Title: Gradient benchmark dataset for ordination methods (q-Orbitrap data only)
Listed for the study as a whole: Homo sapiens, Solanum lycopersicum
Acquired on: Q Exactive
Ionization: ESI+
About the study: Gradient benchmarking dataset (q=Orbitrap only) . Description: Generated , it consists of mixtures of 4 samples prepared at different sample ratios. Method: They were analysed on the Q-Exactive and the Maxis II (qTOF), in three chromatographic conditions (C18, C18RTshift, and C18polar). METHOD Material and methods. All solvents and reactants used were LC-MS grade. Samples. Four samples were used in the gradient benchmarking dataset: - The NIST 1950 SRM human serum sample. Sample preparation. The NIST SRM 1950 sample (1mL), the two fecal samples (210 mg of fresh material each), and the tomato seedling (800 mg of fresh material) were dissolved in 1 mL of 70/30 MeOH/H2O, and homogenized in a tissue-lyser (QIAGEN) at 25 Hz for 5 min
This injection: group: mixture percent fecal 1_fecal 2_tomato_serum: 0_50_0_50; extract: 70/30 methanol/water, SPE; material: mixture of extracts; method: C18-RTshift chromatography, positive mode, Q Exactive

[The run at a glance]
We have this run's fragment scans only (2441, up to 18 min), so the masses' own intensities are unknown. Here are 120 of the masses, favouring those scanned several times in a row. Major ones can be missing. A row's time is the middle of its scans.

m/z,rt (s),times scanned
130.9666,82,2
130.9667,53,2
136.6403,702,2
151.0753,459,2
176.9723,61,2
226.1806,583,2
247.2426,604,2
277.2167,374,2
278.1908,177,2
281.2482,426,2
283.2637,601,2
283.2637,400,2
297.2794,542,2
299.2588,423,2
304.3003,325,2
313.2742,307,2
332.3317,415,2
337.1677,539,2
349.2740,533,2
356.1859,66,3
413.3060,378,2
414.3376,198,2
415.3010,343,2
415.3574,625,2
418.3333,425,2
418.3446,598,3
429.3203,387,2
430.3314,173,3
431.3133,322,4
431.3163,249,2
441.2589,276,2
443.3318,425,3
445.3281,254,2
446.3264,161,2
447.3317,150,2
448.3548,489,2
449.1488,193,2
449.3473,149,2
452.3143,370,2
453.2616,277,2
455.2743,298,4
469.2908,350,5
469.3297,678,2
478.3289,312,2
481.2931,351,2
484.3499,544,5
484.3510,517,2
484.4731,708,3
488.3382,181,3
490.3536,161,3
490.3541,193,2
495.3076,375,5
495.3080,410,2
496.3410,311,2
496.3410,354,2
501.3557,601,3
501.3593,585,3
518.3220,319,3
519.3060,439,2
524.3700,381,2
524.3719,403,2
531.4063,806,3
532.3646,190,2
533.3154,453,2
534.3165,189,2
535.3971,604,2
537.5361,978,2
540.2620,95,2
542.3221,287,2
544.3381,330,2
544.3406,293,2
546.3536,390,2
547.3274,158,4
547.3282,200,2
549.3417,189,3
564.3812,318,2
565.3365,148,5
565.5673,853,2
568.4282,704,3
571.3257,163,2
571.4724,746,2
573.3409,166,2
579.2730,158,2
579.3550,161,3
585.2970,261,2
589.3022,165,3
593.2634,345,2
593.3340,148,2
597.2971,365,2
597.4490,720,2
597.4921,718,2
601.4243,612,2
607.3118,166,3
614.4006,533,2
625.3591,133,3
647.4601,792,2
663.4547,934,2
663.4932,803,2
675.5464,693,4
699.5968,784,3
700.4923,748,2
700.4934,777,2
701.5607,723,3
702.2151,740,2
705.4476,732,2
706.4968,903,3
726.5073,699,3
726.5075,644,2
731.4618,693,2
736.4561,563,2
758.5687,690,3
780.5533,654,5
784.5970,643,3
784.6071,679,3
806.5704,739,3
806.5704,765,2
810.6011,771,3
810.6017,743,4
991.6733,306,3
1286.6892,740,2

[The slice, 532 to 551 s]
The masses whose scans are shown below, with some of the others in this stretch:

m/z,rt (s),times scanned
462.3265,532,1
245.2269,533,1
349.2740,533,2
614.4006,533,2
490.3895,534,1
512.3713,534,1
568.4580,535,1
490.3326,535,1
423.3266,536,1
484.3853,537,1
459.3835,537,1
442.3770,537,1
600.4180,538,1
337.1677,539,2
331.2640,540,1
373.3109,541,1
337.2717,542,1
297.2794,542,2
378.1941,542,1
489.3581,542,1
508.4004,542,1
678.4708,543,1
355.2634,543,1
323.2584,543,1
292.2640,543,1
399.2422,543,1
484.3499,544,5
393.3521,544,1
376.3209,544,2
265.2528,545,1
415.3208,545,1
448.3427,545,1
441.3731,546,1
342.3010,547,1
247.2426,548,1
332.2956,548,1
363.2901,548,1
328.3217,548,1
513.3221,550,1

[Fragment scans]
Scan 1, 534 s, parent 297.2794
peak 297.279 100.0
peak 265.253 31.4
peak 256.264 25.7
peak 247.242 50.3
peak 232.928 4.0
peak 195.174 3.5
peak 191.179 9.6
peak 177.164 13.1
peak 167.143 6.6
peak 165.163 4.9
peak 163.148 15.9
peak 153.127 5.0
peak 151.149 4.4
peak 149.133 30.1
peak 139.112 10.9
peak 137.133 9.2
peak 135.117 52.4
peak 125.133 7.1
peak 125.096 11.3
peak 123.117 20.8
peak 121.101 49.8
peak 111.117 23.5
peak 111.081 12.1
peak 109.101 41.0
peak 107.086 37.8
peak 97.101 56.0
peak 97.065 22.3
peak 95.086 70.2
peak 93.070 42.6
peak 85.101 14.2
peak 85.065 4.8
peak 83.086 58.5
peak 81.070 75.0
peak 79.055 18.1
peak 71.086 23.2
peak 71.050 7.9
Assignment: Likely formula C19H36O2 ([M+H]+, ion C19H37O2+). Likely class: Fatty Acyls.
Annotated peaks: 297.279: C19H37O2+ precursor; 265.253: C18H33O+ loss of CH4O; 247.242: C18H31+; 195.174: C13H23O+; 167.143: C11H19O+; 165.163: C12H21+; 163.148: C12H19+; 153.127: C10H17O+; 151.149: C11H19+; 149.133: C11H17+; 139.112: C9H15O+; 137.133: C10H17+; 135.117: C10H15+; 125.133: C9H17+; 125.096: C8H13O+; 123.117: C9H15+; 111.117: C8H15+; 111.081: C7H11O+; 109.101: C8H13+; 107.086: C8H11+; 97.101: C7H13+; 97.065: C6H9O+; 95.086: C7H11+; 93.070: C7H9+; 85.101: C6H13+; 85.065: C5H9O+; 83.086: C6H11+; 81.070: C6H9+; 79.055: C6H7+; 71.086: C5H11+; 71.050: C4H7O+

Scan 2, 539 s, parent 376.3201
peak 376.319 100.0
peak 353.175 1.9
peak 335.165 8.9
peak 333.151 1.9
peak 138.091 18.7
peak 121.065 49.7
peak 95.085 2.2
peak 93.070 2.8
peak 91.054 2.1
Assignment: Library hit: CCCCCCCCCCCCCCCC(=O)NCCc1ccc(O)cc1; C24H41NO2; [M+H]+. Chain isomers are possible.
Annotated peaks: 376.319: C24H42NO2+ precursor; 138.091: C8H12NO+; 121.065: C8H9O+

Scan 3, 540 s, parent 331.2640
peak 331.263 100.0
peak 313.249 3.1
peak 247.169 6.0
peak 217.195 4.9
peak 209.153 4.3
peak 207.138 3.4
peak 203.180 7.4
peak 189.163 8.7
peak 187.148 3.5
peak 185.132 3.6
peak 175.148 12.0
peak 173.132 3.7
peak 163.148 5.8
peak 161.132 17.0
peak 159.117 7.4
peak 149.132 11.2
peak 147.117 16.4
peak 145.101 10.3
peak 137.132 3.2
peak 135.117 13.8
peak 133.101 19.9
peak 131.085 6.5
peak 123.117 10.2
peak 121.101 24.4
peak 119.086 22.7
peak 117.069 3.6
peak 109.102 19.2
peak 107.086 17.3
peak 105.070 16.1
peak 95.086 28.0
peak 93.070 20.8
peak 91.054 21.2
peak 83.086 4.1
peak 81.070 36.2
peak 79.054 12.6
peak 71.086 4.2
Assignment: A weak lead: FA 22:4;O, C22H36O3, [M+H-H2O]+.
Annotated peaks: 331.263: C22H35O2+ precursor; 247.169: C16H23O2+ loss of C6H12; 217.195: C16H25+; 209.153: C13H21O2+; 207.138: C13H19O2+; 203.180: C15H23+; 189.163: C14H21+; 187.148: C14H19+; 185.132: C14H17+; 175.148: C13H19+; 173.132: C13H17+; 163.148: C12H19+; 161.132: C12H17+; 159.117: C12H15+; 149.132: C11H17+; 147.117: C11H15+; 145.101: C11H13+; 137.132: C10H17+; 135.117: C10H15+; 133.101: C10H13+; 131.085: C10H11+; 123.117: C9H15+; 119.086: C9H11+; 117.069: C9H9+; 109.102: C8H13+; 107.086: C8H11+; 105.070: C8H9+; 95.086: C7H11+; 93.070: C7H9+; 91.054: C7H7+; 83.086: C6H11+; 81.070: C6H9+; 79.054: C6H7+; 71.086: C5H11+

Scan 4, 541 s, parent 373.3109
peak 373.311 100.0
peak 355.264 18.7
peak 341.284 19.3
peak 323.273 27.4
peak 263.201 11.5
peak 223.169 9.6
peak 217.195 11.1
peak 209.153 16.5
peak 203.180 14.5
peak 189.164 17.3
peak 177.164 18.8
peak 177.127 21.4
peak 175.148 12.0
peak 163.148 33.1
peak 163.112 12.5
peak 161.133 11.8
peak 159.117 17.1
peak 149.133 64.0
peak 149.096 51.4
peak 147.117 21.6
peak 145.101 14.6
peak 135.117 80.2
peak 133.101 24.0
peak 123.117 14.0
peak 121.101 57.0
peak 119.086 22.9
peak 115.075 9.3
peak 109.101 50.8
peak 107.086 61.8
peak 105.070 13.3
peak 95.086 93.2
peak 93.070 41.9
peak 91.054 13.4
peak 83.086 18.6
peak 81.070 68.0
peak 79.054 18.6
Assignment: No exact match. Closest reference: Lithocholic acid, CC(CCC(=O)O)C1CCC2C3CCC4CC(O)CCC4(C)C3CCC12C ([M+H-H2O]+ 359.2945), shifted by +14.0157 (+CH2). That gives C25H41O2+. Reads as one more CH2 (methylated form or homolog). The link is tentative.
Annotated peaks: 373.311: C25H41O2+ precursor; 323.273: C24H35+; 263.201: C17H27O2+; 217.195: C16H25+; 209.153: C13H21O2+; 203.180: C15H23+; 189.164: C14H21+; 177.164: C13H21+; 177.127: C12H17O+; 175.148: C13H19+; 163.148: C12H19+; 163.112: C11H15O+; 161.133: C12H17+; 159.117: C12H15+; 149.133: C11H17+; 149.096: C10H13O+; 147.117: C11H15+; 145.101: C11H13+; 135.117: C10H15+; 133.101: C10H13+; 123.117: C9H15+; 119.086: C9H11+; 115.075: C6H11O2+; 109.101: C8H13+; 107.086: C8H11+; 105.070: C8H9+; 95.086: C7H11+; 93.070: C7H9+; 83.086: C6H11+; 81.070: C6H9+; 79.054: C6H7+

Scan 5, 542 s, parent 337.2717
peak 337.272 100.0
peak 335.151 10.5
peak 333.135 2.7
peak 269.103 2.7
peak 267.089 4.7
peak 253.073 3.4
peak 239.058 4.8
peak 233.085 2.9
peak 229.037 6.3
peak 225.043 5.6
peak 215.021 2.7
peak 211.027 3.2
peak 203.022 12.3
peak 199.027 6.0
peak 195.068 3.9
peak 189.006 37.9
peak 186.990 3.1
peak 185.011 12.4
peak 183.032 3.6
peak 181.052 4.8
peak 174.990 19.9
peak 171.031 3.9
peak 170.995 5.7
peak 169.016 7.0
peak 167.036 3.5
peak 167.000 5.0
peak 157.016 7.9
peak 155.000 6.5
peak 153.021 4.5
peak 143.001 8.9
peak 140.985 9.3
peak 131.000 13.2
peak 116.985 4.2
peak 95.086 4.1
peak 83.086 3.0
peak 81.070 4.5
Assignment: Small ions: 95.086 C7H11+, 83.086 C6H11+, 81.070 C6H9+. Formula: undetermined. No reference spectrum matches.

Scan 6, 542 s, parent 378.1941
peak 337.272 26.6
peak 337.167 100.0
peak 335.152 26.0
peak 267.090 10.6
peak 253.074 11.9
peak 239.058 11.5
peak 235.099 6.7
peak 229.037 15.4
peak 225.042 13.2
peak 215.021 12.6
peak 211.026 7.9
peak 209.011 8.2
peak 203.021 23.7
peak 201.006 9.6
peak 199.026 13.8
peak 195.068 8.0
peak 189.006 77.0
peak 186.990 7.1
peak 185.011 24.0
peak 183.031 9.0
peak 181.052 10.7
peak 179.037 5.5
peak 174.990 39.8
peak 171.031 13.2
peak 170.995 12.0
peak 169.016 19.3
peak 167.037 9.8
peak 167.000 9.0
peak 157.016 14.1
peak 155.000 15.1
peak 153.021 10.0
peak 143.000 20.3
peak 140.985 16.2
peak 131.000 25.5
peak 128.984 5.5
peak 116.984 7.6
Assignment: Reads as metal adduct ion.

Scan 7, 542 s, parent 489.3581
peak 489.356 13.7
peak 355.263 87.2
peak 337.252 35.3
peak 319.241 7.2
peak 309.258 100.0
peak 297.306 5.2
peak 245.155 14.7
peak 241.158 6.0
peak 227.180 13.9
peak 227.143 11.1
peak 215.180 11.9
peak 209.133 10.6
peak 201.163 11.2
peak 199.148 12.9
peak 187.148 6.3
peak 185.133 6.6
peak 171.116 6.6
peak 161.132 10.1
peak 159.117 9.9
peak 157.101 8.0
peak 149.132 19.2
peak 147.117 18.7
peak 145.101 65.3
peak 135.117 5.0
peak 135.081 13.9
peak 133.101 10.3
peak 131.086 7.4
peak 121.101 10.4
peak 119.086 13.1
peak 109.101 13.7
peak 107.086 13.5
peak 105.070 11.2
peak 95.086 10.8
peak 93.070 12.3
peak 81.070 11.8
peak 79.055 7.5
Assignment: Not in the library, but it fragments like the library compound (CC(C)C(C)OC(=O)CCC(C)C1CCC2C3CCC4CC(O)CCC4(C)C3CC(=O)C12C) offset by +27.9949 = +CO. Formula C30H48O5, [M+H]+. The link is tentative.
Annotated peaks: 489.356: C30H49O5+ precursor; 355.263: C24H35O2+; 309.258: C23H33+; 245.155: C16H21O2+; 241.158: C17H21O+; 227.180: C17H23+; 227.143: C16H19O+; 215.180: C16H23+; 201.163: C15H21+; 199.148: C15H19+; 187.148: C14H19+; 185.133: C14H17+; 171.116: C13H15+; 161.132: C12H17+; 159.117: C12H15+; 157.101: C12H13+; 149.132: C11H17+; 147.117: C11H15+; 145.101: C11H13+; 135.117: C10H15+; 135.081: C9H11O+; 133.101: C10H13+; 131.086: C10H11+; 119.086: C9H11+; 109.101: C8H13+; 107.086: C8H11+; 105.070: C8H9+; 95.086: C7H11+; 93.070: C7H9+; 81.070: C6H9+

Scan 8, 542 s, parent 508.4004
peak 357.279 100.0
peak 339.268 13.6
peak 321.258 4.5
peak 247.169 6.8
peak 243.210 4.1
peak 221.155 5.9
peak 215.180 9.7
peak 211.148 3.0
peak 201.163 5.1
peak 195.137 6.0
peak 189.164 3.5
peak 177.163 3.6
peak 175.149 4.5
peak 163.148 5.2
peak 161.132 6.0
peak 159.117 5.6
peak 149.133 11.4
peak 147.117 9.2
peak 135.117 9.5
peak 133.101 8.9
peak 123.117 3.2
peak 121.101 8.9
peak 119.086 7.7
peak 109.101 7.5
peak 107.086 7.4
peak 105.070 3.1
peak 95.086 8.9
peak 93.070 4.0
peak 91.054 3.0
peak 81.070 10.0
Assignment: Likely formula C30H50O5 ([M+NH4]+, ion C30H54NO5+). Much of the strong signal is not assigned to this ion.

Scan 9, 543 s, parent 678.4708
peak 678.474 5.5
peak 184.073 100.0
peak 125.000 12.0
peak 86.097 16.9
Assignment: Ion formula C35H69NO9P+; adduct and structure open. Likely class: Glycerophospholipids.
Annotated peaks: 678.474: C35H69NO9P+ precursor; 184.073: C5H15NO4P+; 125.000: C2H6O4P+; 86.097: C5H12N+

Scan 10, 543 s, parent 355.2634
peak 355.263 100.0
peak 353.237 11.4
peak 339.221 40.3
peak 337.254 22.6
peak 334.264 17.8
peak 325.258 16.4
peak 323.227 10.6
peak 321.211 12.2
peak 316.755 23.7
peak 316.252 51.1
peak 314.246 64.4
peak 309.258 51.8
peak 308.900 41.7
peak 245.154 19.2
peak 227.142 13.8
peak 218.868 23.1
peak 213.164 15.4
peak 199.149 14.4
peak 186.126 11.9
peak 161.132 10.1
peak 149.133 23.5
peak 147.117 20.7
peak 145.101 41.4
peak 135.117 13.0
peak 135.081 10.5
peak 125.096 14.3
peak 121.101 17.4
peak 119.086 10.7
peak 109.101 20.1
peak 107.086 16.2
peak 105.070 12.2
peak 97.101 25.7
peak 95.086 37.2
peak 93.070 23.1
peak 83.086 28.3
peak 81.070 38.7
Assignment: Ion formula C24H35O2+; adduct and structure open. Possibly formed in the source.
Annotated peaks: 355.263: C24H35O2+ precursor; 337.254: C24H33O+ loss of H2O; 309.258: C23H33+ loss of CH2O2; 245.154: C16H21O2+; 227.142: C16H19O+; 213.164: C16H21+; 199.149: C15H19+; 161.132: C12H17+; 149.133: C11H17+; 147.117: C11H15+; 145.101: C11H13+; 135.117: C10H15+; 135.081: C9H11O+; 125.096: C8H13O+; 119.086: C9H11+; 109.101: C8H13+; 107.086: C8H11+; 105.070: C8H9+; 97.101: C7H13+; 95.086: C7H11+; 93.070: C7H9+; 83.086: C6H11+; 81.070: C6H9+

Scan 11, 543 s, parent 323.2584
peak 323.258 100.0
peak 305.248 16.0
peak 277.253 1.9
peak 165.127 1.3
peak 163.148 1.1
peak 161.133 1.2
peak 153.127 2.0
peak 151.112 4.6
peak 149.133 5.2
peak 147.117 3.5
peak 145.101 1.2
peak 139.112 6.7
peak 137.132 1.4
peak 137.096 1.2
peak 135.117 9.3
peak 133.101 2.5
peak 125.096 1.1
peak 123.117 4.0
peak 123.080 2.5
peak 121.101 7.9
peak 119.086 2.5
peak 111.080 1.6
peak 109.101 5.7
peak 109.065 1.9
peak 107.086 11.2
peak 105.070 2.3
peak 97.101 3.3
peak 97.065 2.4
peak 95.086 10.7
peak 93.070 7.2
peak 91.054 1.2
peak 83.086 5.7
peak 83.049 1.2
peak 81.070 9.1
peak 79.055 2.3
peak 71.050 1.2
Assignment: Likely formula C20H34O3 ([M+H]+, ion C20H35O3+). Likely class: Hydroxy acids and derivatives.
Possible structures for C20H34O3 [M+H]+ (probability): 19% CCCc1oc(CCCCCCCCCCC(=O)O)c(C)c1C; 10% CCCCCc1oc(CCCCCCCCC(=O)O)c(C)c1C; 71% not listed
Annotated peaks: 323.258: C20H35O3+ precursor; 305.248: C20H33O2+ loss of H2O; 277.253: C19H33O+ loss of CH2O2; 165.127: C11H17O+; 163.148: C12H19+; 161.133: C12H17+; 153.127: C10H17O+; 151.112: C10H15O+; 149.133: C11H17+; 147.117: C11H15+; 145.101: C11H13+; 139.112: C9H15O+; 137.132: C10H17+; 137.096: C9H13O+; 135.117: C10H15+; 133.101: C10H13+; 125.096: C8H13O+; 123.117: C9H15+; 123.080: C8H11O+; 119.086: C9H11+; 111.080: C7H11O+; 109.101: C8H13+; 109.065: C7H9O+; 107.086: C8H11+; 105.070: C8H9+; 97.101: C7H13+; 97.065: C6H9O+; 95.086: C7H11+; 93.070: C7H9+; 91.054: C7H7+; 83.086: C6H11+; 83.049: C5H7O+; 81.070: C6H9+; 79.055: C6H7+; 71.050: C4H7O+

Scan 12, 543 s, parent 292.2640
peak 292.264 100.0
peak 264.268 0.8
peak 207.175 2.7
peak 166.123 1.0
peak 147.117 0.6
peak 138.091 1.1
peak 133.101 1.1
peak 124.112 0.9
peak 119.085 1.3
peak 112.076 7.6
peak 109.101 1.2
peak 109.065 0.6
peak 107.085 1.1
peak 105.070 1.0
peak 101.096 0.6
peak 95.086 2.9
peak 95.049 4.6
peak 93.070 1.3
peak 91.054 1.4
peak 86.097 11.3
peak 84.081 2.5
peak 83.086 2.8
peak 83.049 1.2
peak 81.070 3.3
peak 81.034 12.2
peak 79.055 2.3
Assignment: Probably FA 14:2 amide of piperidine, C19H33NO, as [M+H]+.
Annotated peaks: 292.264: C19H34NO+ precursor; 264.268: C18H34N+ loss of CO; 207.175: C14H23O+ loss of C5H11N; 166.123: C10H16NO+; 147.117: C11H15+; 138.091: C8H12NO+; 133.101: C10H13+; 124.112: C8H14N+; 119.085: C9H11+; 112.076: C6H10NO+; 109.101: C8H13+; 109.065: C7H9O+; 107.085: C8H11+; 105.070: C8H9+; 101.096: C6H13O+; 95.086: C7H11+; 95.049: C6H7O+; 93.070: C7H9+; 91.054: C7H7+; 86.097: C5H12N+; 84.081: C5H10N+; 83.086: C6H11+; 83.049: C5H7O+; 81.070: C6H9+; 81.034: C5H5O+; 79.055: C6H7+

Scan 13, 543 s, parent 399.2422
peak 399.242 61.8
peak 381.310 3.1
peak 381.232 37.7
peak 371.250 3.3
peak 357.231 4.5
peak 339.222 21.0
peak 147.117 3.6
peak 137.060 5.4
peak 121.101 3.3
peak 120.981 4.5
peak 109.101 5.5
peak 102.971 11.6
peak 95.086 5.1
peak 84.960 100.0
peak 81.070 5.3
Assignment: Losses from the precursor: H2O to 381.232, C2H4O2 to 339.222. Small ions: 137.060 C8H9O2+, 109.101 C8H13+, 95.086 C7H11+, 81.070 C6H9+. Formula: undetermined. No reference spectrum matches.

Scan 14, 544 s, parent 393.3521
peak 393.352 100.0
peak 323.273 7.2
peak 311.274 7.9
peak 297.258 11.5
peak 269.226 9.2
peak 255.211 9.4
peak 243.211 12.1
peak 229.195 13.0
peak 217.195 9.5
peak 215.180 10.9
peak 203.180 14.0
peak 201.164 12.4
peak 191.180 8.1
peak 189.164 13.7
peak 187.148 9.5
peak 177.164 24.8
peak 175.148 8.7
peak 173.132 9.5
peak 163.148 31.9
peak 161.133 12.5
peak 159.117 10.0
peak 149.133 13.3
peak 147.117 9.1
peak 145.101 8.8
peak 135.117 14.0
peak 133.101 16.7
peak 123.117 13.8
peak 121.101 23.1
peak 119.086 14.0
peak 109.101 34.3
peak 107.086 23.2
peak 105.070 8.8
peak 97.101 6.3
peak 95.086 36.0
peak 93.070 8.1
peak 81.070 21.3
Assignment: Ion formula C29H45+; adduct and structure open.
Annotated peaks: 393.352: C29H45+ precursor; 323.273: C24H35+ loss of C5H10; 311.274: C23H35+ loss of C6H10; 297.258: C22H33+ loss of C7H12; 269.226: C20H29+; 255.211: C19H27+; 243.211: C18H27+; 229.195: C17H25+; 217.195: C16H25+; 215.180: C16H23+; 203.180: C15H23+; 201.164: C15H21+; 191.180: C14H23+; 189.164: C14H21+; 187.148: C14H19+; 177.164: C13H21+; 175.148: C13H19+; 173.132: C13H17+; 163.148: C12H19+; 161.133: C12H17+; 159.117: C12H15+; 149.133: C11H17+; 147.117: C11H15+; 145.101: C11H13+; 135.117: C10H15+; 133.101: C10H13+; 123.117: C9H15+; 119.086: C9H11+; 109.101: C8H13+; 107.086: C8H11+; 105.070: C8H9+; 97.101: C7H13+; 95.086: C7H11+; 93.070: C7H9+; 81.070: C6H9+

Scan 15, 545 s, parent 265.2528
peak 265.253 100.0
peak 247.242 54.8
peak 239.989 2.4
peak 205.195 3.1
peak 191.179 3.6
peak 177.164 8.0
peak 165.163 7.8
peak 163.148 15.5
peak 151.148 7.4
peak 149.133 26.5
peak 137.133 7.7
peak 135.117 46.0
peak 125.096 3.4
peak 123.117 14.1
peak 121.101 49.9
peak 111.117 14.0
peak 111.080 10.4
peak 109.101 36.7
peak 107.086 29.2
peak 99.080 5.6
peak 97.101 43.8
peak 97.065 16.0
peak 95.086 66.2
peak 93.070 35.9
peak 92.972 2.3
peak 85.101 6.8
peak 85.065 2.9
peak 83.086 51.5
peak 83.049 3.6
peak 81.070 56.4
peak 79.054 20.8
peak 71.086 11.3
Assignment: Ion formula C18H33O+; adduct and structure open.
Annotated peaks: 265.253: C18H33O+ precursor; 247.242: C18H31+ loss of H2O; 205.195: C15H25+ loss of C3H8O; 191.179: C14H23+ loss of C4H10O; 177.164: C13H21+ loss of C5H12O; 165.163: C12H21+; 163.148: C12H19+; 151.148: C11H19+; 149.133: C11H17+; 137.133: C10H17+; 135.117: C10H15+; 125.096: C8H13O+; 123.117: C9H15+; 111.117: C8H15+; 111.080: C7H11O+; 109.101: C8H13+; 107.086: C8H11+; 99.080: C6H11O+; 97.101: C7H13+; 97.065: C6H9O+; 95.086: C7H11+; 93.070: C7H9+; 85.101: C6H13+; 85.065: C5H9O+; 83.086: C6H11+; 83.049: C5H7O+; 81.070: C6H9+; 79.054: C6H7+; 71.086: C5H11+

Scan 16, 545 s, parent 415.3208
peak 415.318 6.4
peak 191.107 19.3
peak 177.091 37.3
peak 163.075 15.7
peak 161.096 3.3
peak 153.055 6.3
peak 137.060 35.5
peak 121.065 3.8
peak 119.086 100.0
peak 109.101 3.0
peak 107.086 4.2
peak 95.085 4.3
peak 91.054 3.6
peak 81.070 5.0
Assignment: Ion formula C27H43O3+; adduct and structure open.
Annotated peaks: 415.318: C27H43O3+ precursor; 191.107: C12H15O2+; 177.091: C11H13O2+; 163.075: C10H11O2+; 153.055: C8H9O3+; 137.060: C8H9O2+; 119.086: C9H11+; 107.086: C8H11+; 95.085: C7H11+; 81.070: C6H9+

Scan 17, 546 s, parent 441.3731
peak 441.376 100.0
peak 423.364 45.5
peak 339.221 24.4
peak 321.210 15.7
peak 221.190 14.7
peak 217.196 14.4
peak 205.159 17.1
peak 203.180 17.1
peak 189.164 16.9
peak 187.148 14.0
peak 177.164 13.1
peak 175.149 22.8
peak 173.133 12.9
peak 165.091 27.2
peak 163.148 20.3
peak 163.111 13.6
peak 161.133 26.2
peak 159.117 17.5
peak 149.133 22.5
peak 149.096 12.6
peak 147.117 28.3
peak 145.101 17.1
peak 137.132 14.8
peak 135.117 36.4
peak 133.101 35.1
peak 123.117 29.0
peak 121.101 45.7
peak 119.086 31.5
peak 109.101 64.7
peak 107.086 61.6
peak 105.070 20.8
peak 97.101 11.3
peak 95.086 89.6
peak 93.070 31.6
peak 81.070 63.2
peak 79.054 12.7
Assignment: Ion formula C30H49O2+; adduct and structure open. Likely class: Prenol lipids.
Annotated peaks: 441.376: C30H49O2+ precursor; 423.364: C30H47O+ loss of H2O; 221.190: C15H25O+; 217.196: C16H25+; 205.159: C14H21O+; 203.180: C15H23+; 189.164: C14H21+; 187.148: C14H19+; 177.164: C13H21+; 175.149: C13H19+; 173.133: C13H17+; 165.091: C10H13O2+; 163.148: C12H19+; 163.111: C11H15O+; 161.133: C12H17+; 159.117: C12H15+; 149.133: C11H17+; 149.096: C10H13O+; 147.117: C11H15+; 145.101: C11H13+; 137.132: C10H17+; 135.117: C10H15+; 133.101: C10H13+; 123.117: C9H15+; 119.086: C9H11+; 109.101: C8H13+; 107.086: C8H11+; 105.070: C8H9+; 97.101: C7H13+; 95.086: C7H11+; 93.070: C7H9+; 81.070: C6H9+; 79.054: C6H7+

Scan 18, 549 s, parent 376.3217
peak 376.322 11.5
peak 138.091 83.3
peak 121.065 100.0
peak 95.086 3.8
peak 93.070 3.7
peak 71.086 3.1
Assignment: Level 2: C24H41NO2 | [M+H]+ | CCCCCCCCCCCCCCCC(=O)NCCc1ccc(O)cc1 Branching and double-bond position are not determined by this spectrum.
Annotated peaks: 376.322: C24H42NO2+ precursor; 138.091: C8H12NO+; 121.065: C8H9O+; 95.086: C7H11+; 93.070: C7H9+; 71.086: C5H11+

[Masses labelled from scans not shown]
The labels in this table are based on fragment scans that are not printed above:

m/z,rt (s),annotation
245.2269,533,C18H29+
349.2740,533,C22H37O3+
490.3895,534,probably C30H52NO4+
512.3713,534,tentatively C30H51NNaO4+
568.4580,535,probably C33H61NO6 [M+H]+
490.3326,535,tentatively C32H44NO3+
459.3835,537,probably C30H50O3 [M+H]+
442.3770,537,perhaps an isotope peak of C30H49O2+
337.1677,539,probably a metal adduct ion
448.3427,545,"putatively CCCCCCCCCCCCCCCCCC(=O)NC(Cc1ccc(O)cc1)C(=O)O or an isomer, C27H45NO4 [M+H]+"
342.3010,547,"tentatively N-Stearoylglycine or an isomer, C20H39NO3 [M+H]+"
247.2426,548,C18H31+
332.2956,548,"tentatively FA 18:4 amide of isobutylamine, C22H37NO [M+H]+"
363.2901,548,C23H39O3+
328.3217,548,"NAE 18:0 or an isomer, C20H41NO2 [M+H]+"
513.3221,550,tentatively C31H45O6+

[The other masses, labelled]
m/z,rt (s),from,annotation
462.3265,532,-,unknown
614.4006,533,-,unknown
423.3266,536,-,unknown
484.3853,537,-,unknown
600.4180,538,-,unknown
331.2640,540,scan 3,"tentatively FA 22:4;O, C22H36O3 [M+H-H2O]+"
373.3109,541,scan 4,C25H41O2+
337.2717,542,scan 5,unknown
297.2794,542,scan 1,probably C19H36O2 [M+H]+
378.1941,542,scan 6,probably a metal adduct ion
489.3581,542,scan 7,probably C30H48O5 [M+H]+
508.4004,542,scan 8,probably C30H50O5 [M+NH4]+ (the spectrum may be mixed)
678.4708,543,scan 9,C35H69NO9P+
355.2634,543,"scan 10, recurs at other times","C24H35O2+ (perhaps background, or a peak's tail)"
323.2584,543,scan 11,probably C20H34O3 [M+H]+
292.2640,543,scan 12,"likely FA 14:2 amide of piperidine, C19H33NO [M+H]+"
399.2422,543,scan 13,unknown
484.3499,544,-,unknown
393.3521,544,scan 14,C29H45+
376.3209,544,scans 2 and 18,"putatively CCCCCCCCCCCCCCCC(=O)NCCc1ccc(O)cc1 or an isomer, C24H41NO2 [M+H]+"
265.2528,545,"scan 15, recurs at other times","C18H33O+ (perhaps background, or a peak's tail)"
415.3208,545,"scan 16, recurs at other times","C27H43O3+ (perhaps background, or a peak's tail)"
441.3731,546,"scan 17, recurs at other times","C30H49O2+ (perhaps background, or a peak's tail)"